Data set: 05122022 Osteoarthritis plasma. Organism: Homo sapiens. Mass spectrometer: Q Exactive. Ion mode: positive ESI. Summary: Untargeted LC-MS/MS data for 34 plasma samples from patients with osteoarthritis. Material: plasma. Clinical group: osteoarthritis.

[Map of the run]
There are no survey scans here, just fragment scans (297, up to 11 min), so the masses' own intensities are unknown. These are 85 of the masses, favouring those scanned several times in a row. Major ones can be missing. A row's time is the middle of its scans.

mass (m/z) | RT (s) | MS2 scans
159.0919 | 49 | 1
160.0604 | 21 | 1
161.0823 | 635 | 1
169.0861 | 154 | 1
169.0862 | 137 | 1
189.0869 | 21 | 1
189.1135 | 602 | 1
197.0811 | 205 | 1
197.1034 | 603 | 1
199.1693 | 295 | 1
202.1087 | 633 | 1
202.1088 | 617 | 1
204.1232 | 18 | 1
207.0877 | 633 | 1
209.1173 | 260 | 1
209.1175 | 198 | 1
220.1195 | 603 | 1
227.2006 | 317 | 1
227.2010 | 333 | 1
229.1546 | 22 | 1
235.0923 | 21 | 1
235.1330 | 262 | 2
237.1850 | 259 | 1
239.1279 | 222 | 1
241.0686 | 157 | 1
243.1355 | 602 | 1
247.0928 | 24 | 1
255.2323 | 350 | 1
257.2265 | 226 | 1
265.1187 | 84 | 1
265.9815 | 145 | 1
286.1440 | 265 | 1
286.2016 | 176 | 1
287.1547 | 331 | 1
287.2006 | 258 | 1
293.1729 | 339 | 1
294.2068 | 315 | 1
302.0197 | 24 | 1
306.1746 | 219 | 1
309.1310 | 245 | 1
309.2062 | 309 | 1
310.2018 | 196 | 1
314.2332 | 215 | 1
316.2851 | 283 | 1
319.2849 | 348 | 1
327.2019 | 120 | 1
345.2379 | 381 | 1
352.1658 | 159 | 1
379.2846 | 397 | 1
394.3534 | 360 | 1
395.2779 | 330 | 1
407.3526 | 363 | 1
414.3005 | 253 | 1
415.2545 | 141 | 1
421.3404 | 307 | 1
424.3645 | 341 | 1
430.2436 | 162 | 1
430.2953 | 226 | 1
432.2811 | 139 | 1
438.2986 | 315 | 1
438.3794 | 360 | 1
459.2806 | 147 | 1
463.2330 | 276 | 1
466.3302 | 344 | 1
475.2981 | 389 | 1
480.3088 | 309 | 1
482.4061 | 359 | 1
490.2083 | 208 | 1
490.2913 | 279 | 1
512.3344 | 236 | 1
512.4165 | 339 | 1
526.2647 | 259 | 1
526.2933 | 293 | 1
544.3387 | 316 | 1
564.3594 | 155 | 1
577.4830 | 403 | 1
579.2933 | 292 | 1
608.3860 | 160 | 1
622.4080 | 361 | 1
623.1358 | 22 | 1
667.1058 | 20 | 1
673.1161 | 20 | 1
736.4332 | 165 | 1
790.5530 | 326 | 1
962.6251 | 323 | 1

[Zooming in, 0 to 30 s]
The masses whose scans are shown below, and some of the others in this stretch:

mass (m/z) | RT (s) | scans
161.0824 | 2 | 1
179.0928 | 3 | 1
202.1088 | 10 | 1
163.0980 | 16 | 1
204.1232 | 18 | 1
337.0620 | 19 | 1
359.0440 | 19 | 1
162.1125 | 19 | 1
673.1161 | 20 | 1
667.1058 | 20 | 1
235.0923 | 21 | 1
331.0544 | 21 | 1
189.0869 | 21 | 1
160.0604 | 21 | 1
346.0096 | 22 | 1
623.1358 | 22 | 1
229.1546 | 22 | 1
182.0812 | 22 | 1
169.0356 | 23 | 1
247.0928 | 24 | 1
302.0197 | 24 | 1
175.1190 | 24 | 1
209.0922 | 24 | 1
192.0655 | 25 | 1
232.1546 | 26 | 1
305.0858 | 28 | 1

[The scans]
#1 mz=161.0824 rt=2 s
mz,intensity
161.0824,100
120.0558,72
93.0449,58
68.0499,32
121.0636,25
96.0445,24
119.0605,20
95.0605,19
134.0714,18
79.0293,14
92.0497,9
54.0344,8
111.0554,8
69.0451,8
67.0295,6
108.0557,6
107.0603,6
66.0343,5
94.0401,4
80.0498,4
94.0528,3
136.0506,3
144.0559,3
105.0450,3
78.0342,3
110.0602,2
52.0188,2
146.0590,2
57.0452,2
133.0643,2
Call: The ion is C8H9N4+.
Peak assignments:
  54.0344 C3H4N+
  66.0343 C4H4N+ (loss of C4H5N3)
  67.0295 C3H3N2+ (loss of C5H6N2)
  68.0499 C4H6N+ (loss of C4H3N3)
  69.0451 C3H5N2+ (loss of C5H4N2)
  79.0293 C4H3N2+ (loss of C4H6N2)
  80.0498 C5H6N+ (loss of C3H3N3)
  92.0497 C6H6N+ (loss of C2H3N3)
  93.0449 C5H5N2+ (loss of C3H4N2)
  94.0401 C4H4N3+ (loss of C4H5N)
  95.0605 C5H7N2+ (loss of C3H2N2)
  105.0450 C6H5N2+ (loss of C2H4N2)
  107.0603 C6H7N2+ (loss of C2H2N2)
  108.0557 C5H6N3+ (loss of C3H3N)
  119.0605 C7H7N2+ (loss of CH2N2)
  120.0558 C6H6N3+ (loss of C2H3N)
  121.0636 C6H7N3+•
  134.0714 C7H8N3+ (loss of HCN)
  144.0559 C8H6N3+ (loss of NH3)
  161.0824 precursor

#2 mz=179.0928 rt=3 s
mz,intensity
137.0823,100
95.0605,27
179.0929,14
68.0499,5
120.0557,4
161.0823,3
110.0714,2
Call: The ion is C8H11N4O+.
Peak assignments:
  68.0499 C4H6N+
  95.0605 C5H7N2+ (loss of C3H4N2O)
  137.0823 C6H9N4+ (loss of C2H2O)
  179.0929 precursor

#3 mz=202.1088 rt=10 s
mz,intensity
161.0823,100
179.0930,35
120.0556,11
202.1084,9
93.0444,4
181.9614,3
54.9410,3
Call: The ion is C10H12N5+.
Peak assignments:
  120.0556 C6H6N3+ (loss of C4H6N2)
  161.0823 C8H9N4+ (loss of C2H3N)
  202.1084 precursor

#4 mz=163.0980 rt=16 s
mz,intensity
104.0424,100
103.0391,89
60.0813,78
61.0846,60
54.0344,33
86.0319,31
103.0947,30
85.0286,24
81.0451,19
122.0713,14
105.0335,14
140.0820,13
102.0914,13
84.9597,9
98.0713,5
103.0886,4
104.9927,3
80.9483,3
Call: The ion is C8H11N4+. This scan alone may not settle the call.

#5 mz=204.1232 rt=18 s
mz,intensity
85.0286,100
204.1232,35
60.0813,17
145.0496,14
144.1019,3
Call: The ion is C9H18NO4+. Likely class: Carboxylic acids and derivatives.
Peak assignments:
  60.0813 C3H10N+
  85.0286 C4H5O2+
  145.0496 C6H9O4+ (loss of C3H9N)
  204.1232 precursor

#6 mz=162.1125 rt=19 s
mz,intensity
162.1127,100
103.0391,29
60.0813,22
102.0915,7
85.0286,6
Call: The ion is C7H16NO3+.
Peak assignments:
  60.0813 C3H10N+
  85.0286 C4H5O2+
  102.0915 C5H12NO+ (loss of C2H4O2)
  103.0391 C4H7O3+ (loss of C3H9N)
  162.1127 precursor

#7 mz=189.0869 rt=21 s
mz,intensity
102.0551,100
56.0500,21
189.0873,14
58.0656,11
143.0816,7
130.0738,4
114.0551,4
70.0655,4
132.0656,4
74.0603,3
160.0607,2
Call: The ion is C7H13N2O4+. May be an in-source fragment.
Peak assignments:
  56.0500 C3H6N+
  58.0656 C3H8N+
  102.0551 C4H8NO2+ (loss of C3H5NO2)
  114.0551 C5H8NO2+ (loss of C2H5NO2)
  143.0816 C6H11N2O2+ (loss of CH2O2)
  189.0873 precursor

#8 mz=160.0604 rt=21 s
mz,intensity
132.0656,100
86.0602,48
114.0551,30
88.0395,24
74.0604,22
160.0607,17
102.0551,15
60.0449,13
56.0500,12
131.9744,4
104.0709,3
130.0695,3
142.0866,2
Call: The ion is C6H10NO4+. Likely class: Carboxylic acids and derivatives. May be an in-source fragment.
Peak assignments:
  56.0500 C3H6N+
  60.0449 C2H6NO+
  74.0604 C3H8NO+ (loss of C3H2O3)
  86.0602 C4H8NO+ (loss of C2H2O3)
  88.0395 C3H6NO2+ (loss of C3H4O2)
  102.0551 C4H8NO2+ (loss of C2H2O2)
  114.0551 C5H8NO2+ (loss of CH2O2)
  132.0656 C5H10NO3+ (loss of CO)
  160.0607 precursor

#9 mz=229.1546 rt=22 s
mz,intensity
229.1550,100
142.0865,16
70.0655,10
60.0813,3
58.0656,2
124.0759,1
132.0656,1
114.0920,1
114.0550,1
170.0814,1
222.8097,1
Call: Likely Tmap, CC(C(=O)N1CCCC1C(=O)[O-])[N+](C)(C)C (C11H21N2O3, [M]+). Likely class: Carboxylic acids and derivatives.
Candidates for C11H20N2O3 [M]+, with the chance of each:
  0.70 Tmap, CC(C(=O)N1CCCC1C(=O)[O-])[N+](C)(C)C
  0.30 not listed
Peak assignments:
  58.0656 C3H8N+
  60.0813 C3H10N+ protonated trimethylamine
  70.0655 C4H8N+ pyrrolinium (proline/pyrrolidine immonium)
  124.0759 C7H10NO+
  132.0656 C5H10NO3+ (loss of C6H11N)
  142.0865 C7H12NO2+ (loss of C4H9NO)
  229.1550 precursor

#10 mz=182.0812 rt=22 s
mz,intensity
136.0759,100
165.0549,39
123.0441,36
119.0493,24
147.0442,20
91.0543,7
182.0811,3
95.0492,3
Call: C9H11NO3, seen as [M+H]+. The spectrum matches Tyrosine, NC(Cc1ccc(O)cc1)C(=O)O (MSI level 2).
Peak assignments:
  91.0543 C7H7+ (loss of C2H5NO3)
  95.0492 C6H7O+ (loss of C3H5NO2)
  119.0493 C8H7O+ (loss of CH5NO2)
  123.0441 C7H7O2+ (loss of C2H5NO)
  136.0759 C8H10NO+ (loss of CH2O2)
  147.0442 C9H7O2+ (loss of H2O + NH3)
  165.0549 C9H9O3+ (loss of NH3)
  182.0811 precursor

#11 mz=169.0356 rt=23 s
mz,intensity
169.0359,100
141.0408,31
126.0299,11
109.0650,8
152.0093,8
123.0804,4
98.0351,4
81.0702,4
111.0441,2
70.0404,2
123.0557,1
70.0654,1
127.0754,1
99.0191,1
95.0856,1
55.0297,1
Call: Tentatively Uric acid, O=c1[nH]c(=O)c2[nH]c(O)nc2[nH]1 (C5H4N4O3, [M+H]+).
Candidates for C5H4N4O3 [M+H]+, with the chance of each:
  0.62 Uric acid, O=c1[nH]c(=O)c2[nH]c(O)nc2[nH]1
  0.16 2,4-dihydro-1H-pyrazolo[4,3-d]pyrimidine-3,5,7-trione, O=c1[nH]c(=O)c2[nH][nH]c(=O)c2[nH]1
  0.06 5-amino-3,6-dihydro-[1,3]oxazolo[4,5-d]pyrimidine-2,7-dione, Nc1nc2[nH]c(=O)oc2c(=O)[nH]1
  0.16 not listed
Peak assignments:
  98.0351 C3H4N3O+ (loss of C2HNO2)
  126.0299 C4H4N3O2+ (loss of HNCO)
  141.0408 C4H5N4O2+ (loss of CO)
  169.0359 precursor

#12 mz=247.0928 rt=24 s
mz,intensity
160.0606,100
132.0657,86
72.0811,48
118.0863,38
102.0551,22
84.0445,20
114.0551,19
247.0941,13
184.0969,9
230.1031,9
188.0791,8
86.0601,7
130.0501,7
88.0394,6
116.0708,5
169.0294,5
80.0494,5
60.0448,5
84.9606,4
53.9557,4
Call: The ion is C9H15N2O6+. Likely class: Carboxylic acids and derivatives.
Peak assignments:
  60.0448 C2H6NO+
  72.0811 C4H10N+
  80.0494 C5H6N+
  84.0445 C4H6NO+
  86.0601 C4H8NO+
  88.0394 C3H6NO2+
  102.0551 C4H8NO2+
  114.0551 C5H8NO2+
  116.0708 C5H10NO2+
  118.0863 C5H12NO2+
  130.0501 C5H8NO3+
  132.0657 C5H10NO3+
  160.0606 C6H10NO4+ (loss of C3H5NO2)
  247.0941 precursor

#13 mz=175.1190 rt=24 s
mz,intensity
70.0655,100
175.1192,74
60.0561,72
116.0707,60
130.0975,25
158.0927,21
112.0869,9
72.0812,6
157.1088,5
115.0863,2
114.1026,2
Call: C6H14N4O2, seen as [M+H]+. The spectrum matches Arginine, N=C(N)NCCCC(N)C(=O)O (MSI level 2). Class: Organic acids and derivatives / Carboxylic acids and derivatives.
Peak assignments:
  70.0655 C4H8N+
  72.0812 C4H10N+
  112.0869 C5H10N3+ (loss of CH5NO2)
  114.1026 C5H12N3+ (loss of CH3NO2)
  115.0863 C5H11N2O+ (loss of CH4N2O)
  116.0707 C5H10NO2+ (loss of CH5N3)
  130.0975 C5H12N3O+ (loss of CH3NO)
  157.1088 C6H13N4O+ (loss of H2O)
  158.0927 C6H12N3O2+ (loss of NH3)
  175.1192 precursor

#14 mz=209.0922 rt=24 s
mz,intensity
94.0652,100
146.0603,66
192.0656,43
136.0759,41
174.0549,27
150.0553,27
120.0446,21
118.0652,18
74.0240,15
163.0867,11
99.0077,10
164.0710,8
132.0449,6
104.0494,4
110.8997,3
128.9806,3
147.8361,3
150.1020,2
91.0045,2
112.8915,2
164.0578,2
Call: Putatively Kynurenine (C10H12N2O3, [M+H]+): c1ccc(C(=O)CC(N)C(=O)O)c(N)c1.
Peak assignments:
  74.0240 C2H4NO2+
  94.0652 C6H8N+
  99.0077 C4H3O3+
  104.0494 C7H6N+
  118.0652 C8H8N+ (loss of C2H5NO3)
  120.0446 C7H6NO+ (loss of C3H7NO2)
  132.0449 C8H6NO+ (loss of C2H7NO2)
  136.0759 C8H10NO+ (loss of C2H3NO2)
  146.0603 C9H8NO+ (loss of CH5NO2)
  150.0553 C8H8NO2+ (loss of C2H5NO)
  163.0867 C9H11N2O+ (loss of CH2O2)
  164.0710 C9H10NO2+ (loss of CH3NO)
  174.0549 C10H8NO2+ (loss of H2O + NH3)
  192.0656 C10H10NO3+ (loss of NH3)

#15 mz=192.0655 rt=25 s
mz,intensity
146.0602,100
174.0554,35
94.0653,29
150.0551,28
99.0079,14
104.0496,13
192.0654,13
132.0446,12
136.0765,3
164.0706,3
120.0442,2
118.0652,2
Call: Appears at about the same time as scan 14, and the two masses fit one molecule, C10H12N2O3, as [M+H]+ there and [M+H-NH3]+ here. So this ion is probably C10H10NO3+.
Peak assignments:
  94.0653 C6H8N+ (loss of C4H2O3)
  99.0079 C4H3O3+ (loss of C6H7N)
  104.0496 C7H6N+ (loss of C3H4O3)
  132.0446 C8H6NO+ (loss of C2H4O2)
  146.0602 C9H8NO+ (loss of CH2O2)
  150.0551 C8H8NO2+ (loss of C2H2O)
  174.0554 C10H8NO2+ (loss of H2O)
  192.0654 precursor

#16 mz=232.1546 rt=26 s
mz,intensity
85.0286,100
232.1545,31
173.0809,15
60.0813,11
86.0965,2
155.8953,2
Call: Lipid: CAR 4:0 (C11H21NO4, [M+H]+). Branching and the place of the chain on the backbone are not determined.
Peak assignments:
  60.0813 C3H10N+
  85.0286 C4H5O2+
  173.0809 C8H13O4+ (loss of C3H9N)
  232.1545 precursor

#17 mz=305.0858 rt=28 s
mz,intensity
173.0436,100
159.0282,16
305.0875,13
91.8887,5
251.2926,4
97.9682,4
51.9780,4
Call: Likely formula C11H14N4O5 ([M+Na]+, ion C11H14N4NaO5+). This scan alone may not settle the call.
Peak assignments:
  159.0282 C5H4N4NaO+
  173.0436 C6H6N4NaO+
  305.0875 precursor

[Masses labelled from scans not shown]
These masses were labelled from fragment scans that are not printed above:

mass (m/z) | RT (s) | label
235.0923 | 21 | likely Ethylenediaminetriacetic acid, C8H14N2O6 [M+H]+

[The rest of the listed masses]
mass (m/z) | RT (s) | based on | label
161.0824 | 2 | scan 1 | C8H9N4+
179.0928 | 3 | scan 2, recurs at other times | C8H11N4O+ (perhaps background, or a peak's tail)
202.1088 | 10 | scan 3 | C10H12N5+
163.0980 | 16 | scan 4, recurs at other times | probably C8H11N4+ (perhaps background, or a peak's tail)
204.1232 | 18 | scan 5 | C9H18NO4+
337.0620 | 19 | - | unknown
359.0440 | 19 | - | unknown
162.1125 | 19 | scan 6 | C7H16NO3+
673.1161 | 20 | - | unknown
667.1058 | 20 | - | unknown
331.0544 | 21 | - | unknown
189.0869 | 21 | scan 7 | C7H13N2O4+
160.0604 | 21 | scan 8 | C6H10NO4+
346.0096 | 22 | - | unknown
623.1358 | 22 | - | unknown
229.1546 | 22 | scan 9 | likely Tmap, C11H21N2O3 [M]+
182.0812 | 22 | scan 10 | putatively Tyrosine, C9H11NO3 [M+H]+
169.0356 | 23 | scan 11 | tentatively Uric acid, C5H4N4O3 [M+H]+
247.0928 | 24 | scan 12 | C9H15N2O6+
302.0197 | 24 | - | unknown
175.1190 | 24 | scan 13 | putatively Arginine, C6H14N4O2 [M+H]+
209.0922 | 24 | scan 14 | putatively Kynurenine, C10H12N2O3 [M+H]+
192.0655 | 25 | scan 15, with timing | probably [M+H-NH3]+ of the molecule that gives 209.0922 (putatively Kynurenine)
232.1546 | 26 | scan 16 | CAR 4:0, C11H21NO4 [M+H]+
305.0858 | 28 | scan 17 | probably C11H14N4O5 [M+Na]+

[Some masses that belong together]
- At 24 s, 2 masses probably come from one molecule, putatively Kynurenine (C10H12N2O3): 209.0922 [M+H]+ and 192.0655 [M+H-NH3]+.